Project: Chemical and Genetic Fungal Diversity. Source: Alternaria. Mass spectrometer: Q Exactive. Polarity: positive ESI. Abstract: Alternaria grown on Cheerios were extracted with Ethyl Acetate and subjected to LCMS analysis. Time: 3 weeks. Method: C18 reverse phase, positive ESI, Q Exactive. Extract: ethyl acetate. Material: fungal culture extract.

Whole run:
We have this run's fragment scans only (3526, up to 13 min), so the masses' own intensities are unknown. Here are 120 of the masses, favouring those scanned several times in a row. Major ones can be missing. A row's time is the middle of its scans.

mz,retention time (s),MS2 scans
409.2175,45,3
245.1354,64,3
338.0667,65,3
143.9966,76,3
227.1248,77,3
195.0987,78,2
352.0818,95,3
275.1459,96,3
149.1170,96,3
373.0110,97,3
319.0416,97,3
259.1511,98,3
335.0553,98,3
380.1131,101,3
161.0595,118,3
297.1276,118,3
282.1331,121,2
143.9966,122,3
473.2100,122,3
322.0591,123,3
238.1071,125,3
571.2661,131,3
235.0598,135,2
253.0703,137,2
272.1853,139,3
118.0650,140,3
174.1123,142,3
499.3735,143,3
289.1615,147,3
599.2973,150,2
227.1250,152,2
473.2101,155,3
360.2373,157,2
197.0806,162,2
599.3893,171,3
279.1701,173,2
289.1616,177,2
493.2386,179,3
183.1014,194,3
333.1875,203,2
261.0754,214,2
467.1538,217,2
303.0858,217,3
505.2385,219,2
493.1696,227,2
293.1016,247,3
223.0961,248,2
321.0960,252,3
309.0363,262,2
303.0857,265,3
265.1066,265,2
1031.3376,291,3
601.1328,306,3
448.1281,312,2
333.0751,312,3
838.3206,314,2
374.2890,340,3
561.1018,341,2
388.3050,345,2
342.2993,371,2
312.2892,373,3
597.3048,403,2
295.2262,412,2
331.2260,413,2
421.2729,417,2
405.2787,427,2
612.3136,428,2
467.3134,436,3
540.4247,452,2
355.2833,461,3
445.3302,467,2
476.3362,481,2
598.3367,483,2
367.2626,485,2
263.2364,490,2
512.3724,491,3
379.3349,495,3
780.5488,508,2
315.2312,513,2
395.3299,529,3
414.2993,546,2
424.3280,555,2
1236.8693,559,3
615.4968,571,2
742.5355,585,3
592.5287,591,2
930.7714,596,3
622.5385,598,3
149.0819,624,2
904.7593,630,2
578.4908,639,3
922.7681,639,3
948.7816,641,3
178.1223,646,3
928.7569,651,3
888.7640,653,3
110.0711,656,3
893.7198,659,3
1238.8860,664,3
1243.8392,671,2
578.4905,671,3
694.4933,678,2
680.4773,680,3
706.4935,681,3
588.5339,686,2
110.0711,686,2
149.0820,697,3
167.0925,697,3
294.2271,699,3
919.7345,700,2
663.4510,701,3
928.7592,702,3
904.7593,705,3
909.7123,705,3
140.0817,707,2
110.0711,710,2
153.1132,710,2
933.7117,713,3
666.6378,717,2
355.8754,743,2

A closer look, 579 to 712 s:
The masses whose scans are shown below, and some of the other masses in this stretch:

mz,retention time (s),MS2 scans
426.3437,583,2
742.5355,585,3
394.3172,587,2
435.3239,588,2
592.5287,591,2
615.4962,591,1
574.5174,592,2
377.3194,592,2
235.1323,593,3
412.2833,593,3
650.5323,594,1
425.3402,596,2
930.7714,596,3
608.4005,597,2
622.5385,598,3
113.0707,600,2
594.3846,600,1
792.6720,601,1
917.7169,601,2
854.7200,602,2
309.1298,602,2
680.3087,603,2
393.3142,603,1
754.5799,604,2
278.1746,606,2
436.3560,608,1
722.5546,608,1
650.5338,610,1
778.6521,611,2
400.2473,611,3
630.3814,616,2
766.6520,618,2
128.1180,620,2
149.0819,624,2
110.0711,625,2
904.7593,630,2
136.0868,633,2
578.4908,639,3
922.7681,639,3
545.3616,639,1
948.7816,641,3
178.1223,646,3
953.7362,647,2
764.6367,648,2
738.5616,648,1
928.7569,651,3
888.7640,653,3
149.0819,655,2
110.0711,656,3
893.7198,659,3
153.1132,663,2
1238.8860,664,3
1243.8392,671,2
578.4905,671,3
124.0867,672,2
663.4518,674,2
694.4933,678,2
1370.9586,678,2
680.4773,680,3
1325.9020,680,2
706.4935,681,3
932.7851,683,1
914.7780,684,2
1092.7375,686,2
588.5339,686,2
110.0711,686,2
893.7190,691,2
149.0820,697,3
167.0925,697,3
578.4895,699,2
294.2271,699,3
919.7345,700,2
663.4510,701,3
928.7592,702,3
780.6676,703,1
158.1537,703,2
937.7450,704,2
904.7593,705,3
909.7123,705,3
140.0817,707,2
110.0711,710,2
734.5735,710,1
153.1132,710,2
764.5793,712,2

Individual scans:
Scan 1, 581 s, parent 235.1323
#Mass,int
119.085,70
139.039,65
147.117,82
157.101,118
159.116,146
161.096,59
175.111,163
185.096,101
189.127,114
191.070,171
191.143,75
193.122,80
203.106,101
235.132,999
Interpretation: Ion formula C14H19O3+; adduct and structure open. Confidence 1.00. Class: Pyrans.
Peak formulas, by exact mass:
  119.085 C9H11+
  139.039 C7H7O3+
  147.117 C11H15+
  157.101 C12H13+
  159.116 C12H15+
  161.096 C11H13O+
  175.111 C12H15O+
  185.096 C13H13O+
  189.127 C13H17O+
  191.070 C11H11O3+
  191.143 C13H19O+
  193.122 C12H17O2+
  203.106 C13H15O2+
  235.132 C14H19O3+ (precursor)

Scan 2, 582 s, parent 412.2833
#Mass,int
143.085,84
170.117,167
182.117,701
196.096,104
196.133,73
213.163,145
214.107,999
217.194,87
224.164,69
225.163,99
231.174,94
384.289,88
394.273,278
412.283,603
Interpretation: Ion formula C26H38NO3+; adduct and structure open. Confidence 0.99. Class: Prenol lipids.
Peak formulas, by exact mass:
  143.085 C11H11+
  170.117 C9H16NO2+
  182.117 C10H16NO2+
  196.096 C10H14NO3+
  196.133 C11H18NO2+
  213.163 C16H21+
  217.194 C16H25+
  224.164 C13H22NO2+
  225.163 C17H21+
  231.174 C16H23O+
  384.289 C25H38NO2+
  394.273 C26H36NO2+
  412.283 C26H38NO3+ (precursor)

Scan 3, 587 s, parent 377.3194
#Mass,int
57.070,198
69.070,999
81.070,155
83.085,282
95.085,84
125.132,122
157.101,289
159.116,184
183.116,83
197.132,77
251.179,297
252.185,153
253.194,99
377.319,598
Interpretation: Ion formula C28H41+; adduct and structure open. Confidence 1.00. Class: Steroids and steroid derivatives.
Peak formulas, by exact mass:
  57.070 C4H9+
  69.070 C5H9+
  81.070 C6H9+
  83.085 C6H11+
  95.085 C7H11+
  125.132 C9H17+
  157.101 C12H13+
  159.116 C12H15+
  183.116 C14H15+
  197.132 C15H17+
  251.179 C19H23+
  253.194 C19H25+
  377.319 C28H41+ (precursor)

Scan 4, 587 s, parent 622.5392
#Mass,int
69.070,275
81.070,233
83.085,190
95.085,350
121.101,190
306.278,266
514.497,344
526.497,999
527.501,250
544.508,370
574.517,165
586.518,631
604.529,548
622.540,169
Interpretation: Ion formula C38H72NO5+; adduct and structure open. Confidence 0.93.
Peak formulas, by exact mass:
  69.070 C5H9+
  81.070 C6H9+
  83.085 C6H11+
  95.085 C7H11+
  121.101 C9H13+
  306.278 C20H36NO+
  514.497 C35H64NO+
  526.497 C36H64NO+
  544.508 C36H66NO2+
  574.517 C37H68NO3+
  586.518 C38H68NO3+
  604.529 C38H70NO4+
  622.540 C38H72NO5+ (precursor)

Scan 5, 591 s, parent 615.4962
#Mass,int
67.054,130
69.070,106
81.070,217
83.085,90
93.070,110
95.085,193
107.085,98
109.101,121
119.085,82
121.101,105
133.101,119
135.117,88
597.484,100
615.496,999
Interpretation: Ion formula C39H67O5+; adduct and structure open. Confidence 0.99. Class: Glycerolipids.
Peak formulas, by exact mass:
  67.054 C5H7+
  69.070 C5H9+
  81.070 C6H9+
  83.085 C6H11+
  93.070 C7H9+
  95.085 C7H11+
  107.085 C8H11+
  109.101 C8H13+
  119.085 C9H11+
  121.101 C9H13+
  133.101 C10H13+
  135.117 C10H15+
  597.484 C39H65O4+
  615.496 C39H67O5+ (precursor)

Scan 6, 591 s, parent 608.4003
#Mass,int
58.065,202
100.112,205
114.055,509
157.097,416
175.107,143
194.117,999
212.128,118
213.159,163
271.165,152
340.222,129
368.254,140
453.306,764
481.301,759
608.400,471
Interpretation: Ion C31H54N5O7+, likely [M+H]+ of C31H53N5O7; structure open. Confidence 1.00. Class: Peptidomimetics.
Candidates for C31H53N5O7 [M+H]+, with the chance of each:
  CCC(C)C1NC(=O)C2CCCN2C(=O)C(C(C)CC)OC(=O)CCNC(=O)C(C)N(C)C(=O)C(C(C)CC)N(C)C1=O (0.07)
  CCC(C)C1N=C(O)C2CCCN2C(=O)C(CC(C)C)OC(=O)CCN=C(O)C(C)N(C)C(=O)C(C(C)CC)N(C)C1=O (0.06)
  none of these (0.87)
Peak formulas, by exact mass:
  58.065 C3H8N+
  100.112 C6H14N+
  114.055 C5H8NO2+
  157.097 C7H13N2O2+
  175.107 C7H15N2O3+
  194.117 C11H16NO2+
  212.128 C11H18NO3+
  213.159 C11H21N2O2+
  271.165 C13H23N2O4+
  340.222 C17H30N3O4+
  368.254 C19H34N3O4+
  453.306 C23H41N4O5+
  481.301 C24H41N4O6+
  608.400 C31H54N5O7+ (precursor)

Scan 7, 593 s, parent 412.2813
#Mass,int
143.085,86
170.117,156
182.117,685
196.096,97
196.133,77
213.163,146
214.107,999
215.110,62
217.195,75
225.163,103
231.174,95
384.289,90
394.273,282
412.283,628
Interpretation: Ion formula C26H38NO3+; adduct and structure open. Confidence 0.99. Class: Prenol lipids.
Peak formulas, by exact mass:
  143.085 C11H11+
  170.117 C9H16NO2+
  182.117 C10H16NO2+
  196.096 C10H14NO3+
  196.133 C11H18NO2+
  213.163 C16H21+
  217.195 C16H25+
  225.163 C17H21+
  231.174 C16H23O+
  384.289 C25H38NO2+
  394.273 C26H36NO2+
  412.283 C26H38NO3+ (precursor)

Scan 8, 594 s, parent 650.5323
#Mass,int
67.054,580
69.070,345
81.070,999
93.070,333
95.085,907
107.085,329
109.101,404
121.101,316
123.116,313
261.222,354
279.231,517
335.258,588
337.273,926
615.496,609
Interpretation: Ion formula C39H72NO6+; adduct and structure open. Confidence 0.97. Class: Glycerolipids.
Peak formulas, by exact mass:
  67.054 C5H7+
  69.070 C5H9+
  81.070 C6H9+
  93.070 C7H9+
  95.085 C7H11+
  107.085 C8H11+
  109.101 C8H13+
  121.101 C9H13+
  123.116 C9H15+
  261.222 C18H29O+
  279.231 C18H31O2+
  335.258 C21H35O3+
  337.273 C21H37O3+
  615.496 C39H67O5+

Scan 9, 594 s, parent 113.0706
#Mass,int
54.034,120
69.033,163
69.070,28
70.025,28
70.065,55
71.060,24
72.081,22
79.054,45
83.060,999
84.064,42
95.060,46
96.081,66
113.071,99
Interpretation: Ion C5H9N2O+, likely [M+H]+ of C5H8N2O; structure open. Confidence 0.92.
Candidates for C5H8N2O [M+H]+, with the chance of each:
  2H-pyrimidin-1-ylmethanol, OCN1C=CC=NC1 (0.28)
  none of these (0.72)
Peak formulas, by exact mass:
  54.034 C3H4N+
  69.033 C4H5O+
  70.065 C4H8N+
  83.060 C4H7N2+
  95.060 C5H7N2+
  113.071 C5H9N2O+ (precursor)

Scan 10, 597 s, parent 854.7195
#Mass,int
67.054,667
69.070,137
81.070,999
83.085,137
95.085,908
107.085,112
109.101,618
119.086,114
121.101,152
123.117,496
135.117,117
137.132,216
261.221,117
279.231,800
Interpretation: Ion C54H96NO6+; neutral C54H92O6, RDBE 9; structure open.
Peak formulas, by exact mass:
  67.054 C5H7+
  69.070 C5H9+
  81.070 C6H9+
  83.085 C6H11+
  95.085 C7H11+
  107.085 C8H11+
  109.101 C8H13+
  119.086 C9H11+
  121.101 C9H13+
  123.117 C9H15+
  135.117 C10H15+
  137.132 C10H17+
  261.221 C18H29O+
  279.231 C18H31O2+

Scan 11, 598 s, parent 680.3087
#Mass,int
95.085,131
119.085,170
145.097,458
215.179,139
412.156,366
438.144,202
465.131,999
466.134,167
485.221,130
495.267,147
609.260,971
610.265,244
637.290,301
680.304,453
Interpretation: Formula C36H38FN9O4 ([M+H]+), rings plus double bonds: 22. No structure assigned.
Peak formulas, by exact mass:
  95.085 C7H11+
  119.085 C9H11+
  145.097 C6H13N2O2+
  465.131 C25H17N6O4+
  609.260 C34H34FN6O4+
  680.304 C36H39FN9O4+ (precursor)

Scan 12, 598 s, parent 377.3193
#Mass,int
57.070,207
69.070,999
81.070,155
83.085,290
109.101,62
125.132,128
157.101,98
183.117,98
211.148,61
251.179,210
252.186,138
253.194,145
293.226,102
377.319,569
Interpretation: Ion formula C28H41+; adduct and structure open. Confidence 1.00. Class: Steroids and steroid derivatives.
Peak formulas, by exact mass:
  57.070 C4H9+
  69.070 C5H9+
  81.070 C6H9+
  83.085 C6H11+
  109.101 C8H13+
  125.132 C9H17+
  157.101 C12H13+
  183.117 C14H15+
  211.148 C16H19+
  251.179 C19H23+
  252.186 C19H24+•
  253.194 C19H25+
  293.226 C22H29+
  377.319 C28H41+ (precursor)

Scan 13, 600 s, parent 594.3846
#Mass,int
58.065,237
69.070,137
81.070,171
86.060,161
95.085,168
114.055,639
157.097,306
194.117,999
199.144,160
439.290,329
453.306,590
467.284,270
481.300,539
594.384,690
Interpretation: Ion C30H52N5O7+, likely [M+H]+ of C30H51N5O7; structure open. Confidence 0.96. Class: Peptidomimetics.
Peak formulas, by exact mass:
  58.065 C3H8N+
  69.070 C5H9+
  81.070 C6H9+
  86.060 C4H8NO+
  95.085 C7H11+
  114.055 C5H8NO2+
  157.097 C7H13N2O2+
  194.117 C11H16NO2+
  199.144 C10H19N2O2+
  439.290 C22H39N4O5+
  453.306 C23H41N4O5+
  467.284 C23H39N4O6+
  481.300 C24H41N4O6+
  594.384 C30H52N5O7+ (precursor)

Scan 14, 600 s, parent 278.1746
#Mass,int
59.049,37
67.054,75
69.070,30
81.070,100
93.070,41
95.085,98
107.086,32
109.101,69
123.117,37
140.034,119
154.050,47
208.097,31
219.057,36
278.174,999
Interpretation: Ion C16H24NO3+, likely [M+H]+ of C16H23NO3; structure open. Confidence 0.98.
Candidates for C16H23NO3 [M+H]+, with the chance of each:
  Cordypyridone B, C=CC1(C)CC(C)CC(C)C1c1c(O)ccn(O)c1=O (0.18)
  CC1CC(C)C2c3c(ccn(O)c3=O)OC(C)C2(C)C1 (0.08)
  Asperpyridone A, COn1ccc2c(c1=O)C1C(C)CC(C)CC1C(C)O2 (0.04)
  Hypocrellutin A, CC1CC(C)C2c3c(ccn(O)c3=O)OC(C)(C1)C2C (0.04)
  Methyl pyridoxatin, C=CC1CC(C)CC(C)C1c1c(O)ccn(OC)c1=O (0.03)
  none of these (0.63)
Peak formulas, by exact mass:
  59.049 C3H7O+
  67.054 C5H7+
  69.070 C5H9+
  81.070 C6H9+
  93.070 C7H9+
  95.085 C7H11+
  107.086 C8H11+
  109.101 C8H13+
  123.117 C9H15+
  140.034 C6H6NO3+
  154.050 C7H8NO3+
  208.097 C11H14NO3+
  278.174 C16H24NO3+ (precursor)

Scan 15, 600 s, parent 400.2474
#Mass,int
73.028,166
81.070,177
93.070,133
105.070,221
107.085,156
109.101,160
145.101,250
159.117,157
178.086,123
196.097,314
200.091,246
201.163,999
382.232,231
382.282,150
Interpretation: Ion C24H34NO4+, likely [M+H]+ of C24H33NO4; structure open. Confidence 0.87.
Peak formulas, by exact mass:
  73.028 C3H5O2+
  81.070 C6H9+
  93.070 C7H9+
  105.070 C8H9+
  107.085 C8H11+
  109.101 C8H13+
  145.101 C11H13+
  159.117 C12H15+
  178.086 C10H12NO2+
  196.097 C10H14NO3+
  200.091 C9H14NO4+
  201.163 C15H21+

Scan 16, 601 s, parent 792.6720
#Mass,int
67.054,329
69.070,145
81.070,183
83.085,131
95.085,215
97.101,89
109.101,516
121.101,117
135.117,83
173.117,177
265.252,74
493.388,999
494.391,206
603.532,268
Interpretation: Ion formula probably C48H90NO7+.
Peak formulas, by exact mass:
  67.054 C5H7+
  69.070 C5H9+
  81.070 C6H9+
  83.085 C6H11+
  95.085 C7H11+
  97.101 C7H13+
  109.101 C8H13+
  121.101 C9H13+
  135.117 C10H15+
  173.117 C9H17O3+
  265.252 C18H33O+
  493.388 C30H53O5+
  603.532 C39H71O4+

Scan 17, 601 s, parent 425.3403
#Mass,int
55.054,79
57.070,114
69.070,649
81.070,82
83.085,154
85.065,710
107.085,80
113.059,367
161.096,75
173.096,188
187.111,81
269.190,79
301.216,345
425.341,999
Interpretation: Ion C29H45O2+, likely [M+H]+ of C29H44O2; structure open. Confidence 0.81. Class: Steroids and steroid derivatives.
Peak formulas, by exact mass:
  55.054 C4H7+
  57.070 C4H9+
  69.070 C5H9+
  81.070 C6H9+
  83.085 C6H11+
  85.065 C5H9O+
  107.085 C8H11+
  113.059 C6H9O2+
  161.096 C11H13O+
  173.096 C12H13O+
  187.111 C13H15O+
  269.190 C19H25O+
  301.216 C20H29O2+
  425.341 C29H45O2+ (precursor)

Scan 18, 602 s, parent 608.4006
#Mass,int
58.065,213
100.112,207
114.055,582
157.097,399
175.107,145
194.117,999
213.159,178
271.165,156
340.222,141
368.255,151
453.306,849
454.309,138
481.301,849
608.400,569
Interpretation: Ion C31H54N5O7+, likely [M+H]+ of C31H53N5O7; structure open. Confidence 1.00. Class: Peptidomimetics.
Candidates for C31H53N5O7 [M+H]+, with the chance of each:
  CCC(C)C1NC(=O)C2CCCN2C(=O)C(C(C)CC)OC(=O)CCNC(=O)C(C)N(C)C(=O)C(C(C)CC)N(C)C1=O (0.07)
  CCC(C)C1N=C(O)C2CCCN2C(=O)C(CC(C)C)OC(=O)CCN=C(O)C(C)N(C)C(=O)C(C(C)CC)N(C)C1=O (0.06)
  none of these (0.87)
Peak formulas, by exact mass:
  58.065 C3H8N+
  100.112 C6H14N+
  114.055 C5H8NO2+
  157.097 C7H13N2O2+
  175.107 C7H15N2O3+
  194.117 C11H16NO2+
  213.159 C11H21N2O2+
  271.165 C13H23N2O4+
  340.222 C17H30N3O4+
  368.255 C19H34N3O4+
  453.306 C23H41N4O5+
  481.301 C24H41N4O6+
  608.400 C31H54N5O7+ (precursor)

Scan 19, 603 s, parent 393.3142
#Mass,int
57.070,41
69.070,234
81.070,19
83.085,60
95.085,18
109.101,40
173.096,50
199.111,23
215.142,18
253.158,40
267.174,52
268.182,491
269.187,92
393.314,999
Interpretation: Ion formula C28H41O+; adduct and structure open. Confidence 0.95.
Peak formulas, by exact mass:
  57.070 C4H9+
  69.070 C5H9+
  83.085 C6H11+
  109.101 C8H13+
  173.096 C12H13O+
  199.111 C14H15O+
  253.158 C18H21O+
  267.174 C19H23O+
  268.182 C19H24O+•
  393.314 C28H41O+ (precursor)

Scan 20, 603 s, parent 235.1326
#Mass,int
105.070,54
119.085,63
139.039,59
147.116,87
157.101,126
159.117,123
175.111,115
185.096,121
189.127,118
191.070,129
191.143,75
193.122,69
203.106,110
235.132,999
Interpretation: Ion formula C14H19O3+; adduct and structure open. Confidence 1.00. Class: Pyrans.
Peak formulas, by exact mass:
  105.070 C8H9+
  119.085 C9H11+
  139.039 C7H7O3+
  147.116 C11H15+
  157.101 C12H13+
  159.117 C12H15+
  175.111 C12H15O+
  185.096 C13H13O+
  189.127 C13H17O+
  191.070 C11H11O3+
  191.143 C13H19O+
  193.122 C12H17O2+
  203.106 C13H15O2+
  235.132 C14H19O3+ (precursor)

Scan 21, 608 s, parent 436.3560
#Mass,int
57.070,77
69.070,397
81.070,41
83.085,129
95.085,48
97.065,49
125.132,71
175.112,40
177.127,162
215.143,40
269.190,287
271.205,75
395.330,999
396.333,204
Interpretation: Ion formula probably C30H46NO+. This ion alone may not settle the call. Confidence 0.54.
Peak formulas, by exact mass:
  57.070 C4H9+
  69.070 C5H9+
  81.070 C6H9+
  83.085 C6H11+
  95.085 C7H11+
  97.065 C6H9O+
  125.132 C9H17+
  175.112 C12H15O+
  177.127 C12H17O+
  215.143 C15H19O+
  269.190 C19H25O+
  271.205 C19H27O+
  395.330 C28H43O+

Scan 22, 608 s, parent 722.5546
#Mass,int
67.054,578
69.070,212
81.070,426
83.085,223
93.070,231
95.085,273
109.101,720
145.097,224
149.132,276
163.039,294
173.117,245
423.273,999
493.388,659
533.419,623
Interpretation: Ion formula probably C42H76NO8+.
Peak formulas, by exact mass:
  67.054 C5H7+
  69.070 C5H9+
  81.070 C6H9+
  83.085 C6H11+
  93.070 C7H9+
  95.085 C7H11+
  109.101 C8H13+
  149.132 C11H17+
  163.039 C9H7O3+
  173.117 C9H17O3+
  423.273 C24H39O6+
  493.388 C30H53O5+
  533.419 C33H57O5+

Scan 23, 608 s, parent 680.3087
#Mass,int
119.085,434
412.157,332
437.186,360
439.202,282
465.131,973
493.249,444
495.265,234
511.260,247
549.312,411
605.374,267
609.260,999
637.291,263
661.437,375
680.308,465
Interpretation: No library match. No confident formula. Small ions: 119.085 C9H11+.

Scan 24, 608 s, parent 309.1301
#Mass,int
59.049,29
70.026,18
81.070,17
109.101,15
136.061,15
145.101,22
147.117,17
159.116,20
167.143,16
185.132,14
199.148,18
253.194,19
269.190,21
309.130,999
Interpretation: Ion C14H22NaO6+, likely [M+Na]+ of C14H22O6; structure open. Confidence 0.79.
Peak formulas, by exact mass:
  59.049 C3H7O+
  81.070 C6H9+
  109.101 C8H13+
  145.101 C11H13+
  147.117 C11H15+
  159.116 C12H15+
  167.143 C11H19O+
  309.130 C14H22NaO6+ (precursor)

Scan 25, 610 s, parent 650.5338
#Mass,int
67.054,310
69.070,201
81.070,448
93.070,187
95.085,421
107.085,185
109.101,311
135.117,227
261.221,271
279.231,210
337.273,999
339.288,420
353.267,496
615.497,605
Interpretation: Ion C39H72NO6+, likely [M+NH4]+ of C39H68O6; structure open. Confidence 0.96. Class: Glycerolipids.
Peak formulas, by exact mass:
  67.054 C5H7+
  69.070 C5H9+
  81.070 C6H9+
  93.070 C7H9+
  95.085 C7H11+
  107.085 C8H11+
  109.101 C8H13+
  135.117 C10H15+
  261.221 C18H29O+
  279.231 C18H31O2+
  337.273 C21H37O3+
  339.288 C21H39O3+
  353.267 C21H37O4+
  615.497 C39H67O5+

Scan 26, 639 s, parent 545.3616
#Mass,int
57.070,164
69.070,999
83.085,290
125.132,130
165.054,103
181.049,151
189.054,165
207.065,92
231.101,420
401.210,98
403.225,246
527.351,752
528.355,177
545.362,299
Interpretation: Ion formula probably C36H49O4+. Confidence 0.78.
Peak formulas, by exact mass:
  57.070 C4H9+
  69.070 C5H9+
  83.085 C6H11+
  125.132 C9H17+
  165.054 C9H9O3+
  181.049 C9H9O4+
  189.054 C11H9O3+
  207.065 C11H11O4+
  231.101 C14H15O3+
  401.210 C27H29O3+
  403.225 C27H31O3+
  527.351 C36H47O3+
  545.362 C36H49O4+ (precursor)

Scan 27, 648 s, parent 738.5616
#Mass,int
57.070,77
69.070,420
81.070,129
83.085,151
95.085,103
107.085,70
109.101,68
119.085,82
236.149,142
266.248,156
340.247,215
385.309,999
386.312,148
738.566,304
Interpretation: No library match. Formula candidates: C41H76N3O8+ 0.78. The first would be C41H75N3O8 as [M+H]+. Under C41H76N3O8+: assigned ions: 385.309 C26H41O2+, 340.247 C19H34NO4+, 266.248 C17H32NO+, 236.149 C10H22NO5+, 119.085 C9H11+, 109.101 C8H13+, 107.085 C8H11+, 95.085 C7H11+, 83.085 C6H11+, 81.070 C6H9+, 69.070 C5H9+, 57.070 C4H9+.

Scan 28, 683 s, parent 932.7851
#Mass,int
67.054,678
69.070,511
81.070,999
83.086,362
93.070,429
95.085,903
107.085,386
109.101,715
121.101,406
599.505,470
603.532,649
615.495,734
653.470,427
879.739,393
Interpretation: Ion formula C57H106NO8+; adduct and structure open. Confidence 0.96. Class: Glycerolipids.
Peak formulas, by exact mass:
  67.054 C5H7+
  69.070 C5H9+
  81.070 C6H9+
  83.086 C6H11+
  93.070 C7H9+
  95.085 C7H11+
  107.085 C8H11+
  109.101 C8H13+
  121.101 C9H13+
  603.532 C39H71O4+
  615.495 C39H67O5+
  879.739 C57H99O6+

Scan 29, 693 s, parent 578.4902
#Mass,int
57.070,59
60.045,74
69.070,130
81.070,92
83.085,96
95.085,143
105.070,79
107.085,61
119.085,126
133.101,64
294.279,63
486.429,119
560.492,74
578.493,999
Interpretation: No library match. Formula candidates: C39H64NO2+ 0.26. Small ions: 133.101 C10H13+, 119.085 C9H11+, 107.085 C8H11+, 105.070 C8H9+, 95.085 C7H11+, 83.085 C6H11+, 81.070 C6H9+, 69.070 C5H9+, 60.045 C2H6NO+, 57.070 C4H9+.

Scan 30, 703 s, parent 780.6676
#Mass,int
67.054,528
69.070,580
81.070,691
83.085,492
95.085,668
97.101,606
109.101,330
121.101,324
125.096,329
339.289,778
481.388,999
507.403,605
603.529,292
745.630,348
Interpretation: Ion C47H90NO7+, likely [M+NH4]+ of C47H86O7; structure open. Confidence 0.93. Class: Glycerolipids.
Peak formulas, by exact mass:
  67.054 C5H7+
  69.070 C5H9+
  81.070 C6H9+
  83.085 C6H11+
  95.085 C7H11+
  97.101 C7H13+
  109.101 C8H13+
  121.101 C9H13+
  125.096 C8H13O+
  339.289 C21H39O3+
  481.388 C29H53O5+
  507.403 C31H55O5+
  745.630 C47H85O6+

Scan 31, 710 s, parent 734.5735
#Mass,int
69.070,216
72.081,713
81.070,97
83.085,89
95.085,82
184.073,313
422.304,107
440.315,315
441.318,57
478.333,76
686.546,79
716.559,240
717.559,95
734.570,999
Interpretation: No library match. No confident formula. Small ions: 95.085 C7H11+, 83.085 C6H11+, 81.070 C6H9+, 72.081 C4H10N+, 69.070 C5H9+.

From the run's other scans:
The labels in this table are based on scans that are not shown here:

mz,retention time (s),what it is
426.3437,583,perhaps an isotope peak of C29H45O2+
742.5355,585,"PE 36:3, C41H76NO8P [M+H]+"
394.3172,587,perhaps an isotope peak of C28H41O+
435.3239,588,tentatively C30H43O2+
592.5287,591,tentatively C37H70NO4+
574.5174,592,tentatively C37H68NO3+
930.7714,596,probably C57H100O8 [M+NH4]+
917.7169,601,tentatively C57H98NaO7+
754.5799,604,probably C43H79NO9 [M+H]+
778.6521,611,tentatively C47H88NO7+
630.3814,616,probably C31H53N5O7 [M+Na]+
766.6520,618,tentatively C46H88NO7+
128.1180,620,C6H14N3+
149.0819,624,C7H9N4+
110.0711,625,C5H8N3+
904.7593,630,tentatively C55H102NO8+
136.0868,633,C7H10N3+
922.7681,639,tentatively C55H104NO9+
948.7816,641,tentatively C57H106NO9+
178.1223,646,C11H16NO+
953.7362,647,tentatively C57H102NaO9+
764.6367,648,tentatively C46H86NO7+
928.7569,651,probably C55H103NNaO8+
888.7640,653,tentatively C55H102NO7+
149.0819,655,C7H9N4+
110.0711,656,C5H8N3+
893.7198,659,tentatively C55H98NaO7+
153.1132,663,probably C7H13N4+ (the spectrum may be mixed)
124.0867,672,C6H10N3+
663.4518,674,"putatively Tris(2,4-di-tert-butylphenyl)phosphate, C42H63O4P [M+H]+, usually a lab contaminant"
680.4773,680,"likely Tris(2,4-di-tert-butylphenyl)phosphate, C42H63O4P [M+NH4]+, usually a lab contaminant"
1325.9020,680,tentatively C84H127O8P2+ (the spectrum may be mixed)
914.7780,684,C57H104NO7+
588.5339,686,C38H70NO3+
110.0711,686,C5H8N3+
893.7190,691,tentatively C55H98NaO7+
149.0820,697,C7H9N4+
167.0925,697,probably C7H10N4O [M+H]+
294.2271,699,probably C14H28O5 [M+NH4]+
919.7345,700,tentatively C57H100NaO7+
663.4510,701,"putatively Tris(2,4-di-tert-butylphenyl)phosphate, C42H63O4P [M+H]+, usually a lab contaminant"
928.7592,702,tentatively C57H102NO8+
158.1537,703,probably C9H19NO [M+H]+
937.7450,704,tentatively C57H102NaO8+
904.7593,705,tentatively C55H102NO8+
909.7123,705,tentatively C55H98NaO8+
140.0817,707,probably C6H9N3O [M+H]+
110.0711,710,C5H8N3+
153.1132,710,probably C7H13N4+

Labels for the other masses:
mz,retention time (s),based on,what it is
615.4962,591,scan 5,C39H67O5+
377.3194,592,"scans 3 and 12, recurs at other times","C28H41+ (perhaps background, or a peak's tail)"
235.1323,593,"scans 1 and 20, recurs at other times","C14H19O3+ (perhaps background, or a peak's tail)"
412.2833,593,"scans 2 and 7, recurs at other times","C26H38NO3+ (perhaps background, or a peak's tail)"
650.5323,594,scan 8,C39H72NO6+
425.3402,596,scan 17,probably C29H44O2 [M+H]+
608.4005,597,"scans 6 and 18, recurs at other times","probably C31H53N5O7 [M+H]+ (perhaps background, or a peak's tail)"
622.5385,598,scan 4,C38H72NO5+
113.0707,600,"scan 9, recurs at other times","probably C5H8N2O [M+H]+ (perhaps background, or a peak's tail)"
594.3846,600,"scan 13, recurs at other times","probably C30H51N5O7 [M+H]+ (perhaps background, or a peak's tail)"
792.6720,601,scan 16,tentatively C48H90NO7+
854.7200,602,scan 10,C54H96NO6+
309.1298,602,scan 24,probably C14H22O6 [M+Na]+
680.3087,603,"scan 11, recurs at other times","probably C36H38FN9O4 [M+H]+ (perhaps background, or a peak's tail)"
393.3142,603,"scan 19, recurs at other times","C28H41O+ (perhaps background, or a peak's tail)"
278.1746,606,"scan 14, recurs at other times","probably C16H23NO3 [M+H]+ (perhaps background, or a peak's tail)"
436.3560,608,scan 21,tentatively C30H46NO+
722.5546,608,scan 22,tentatively C42H76NO8+
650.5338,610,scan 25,probably C39H68O6 [M+NH4]+
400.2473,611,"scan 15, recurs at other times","probably C24H33NO4 [M+H]+ (perhaps background, or a peak's tail)"
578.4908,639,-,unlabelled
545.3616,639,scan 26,tentatively C36H49O4+
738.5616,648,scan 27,unlabelled
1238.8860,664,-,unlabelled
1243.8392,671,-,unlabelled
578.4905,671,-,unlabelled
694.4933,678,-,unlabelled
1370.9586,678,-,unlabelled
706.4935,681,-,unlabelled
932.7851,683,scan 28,C57H106NO8+
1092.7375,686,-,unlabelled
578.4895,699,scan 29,unlabelled
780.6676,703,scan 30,probably C47H86O7 [M+NH4]+
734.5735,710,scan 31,unlabelled
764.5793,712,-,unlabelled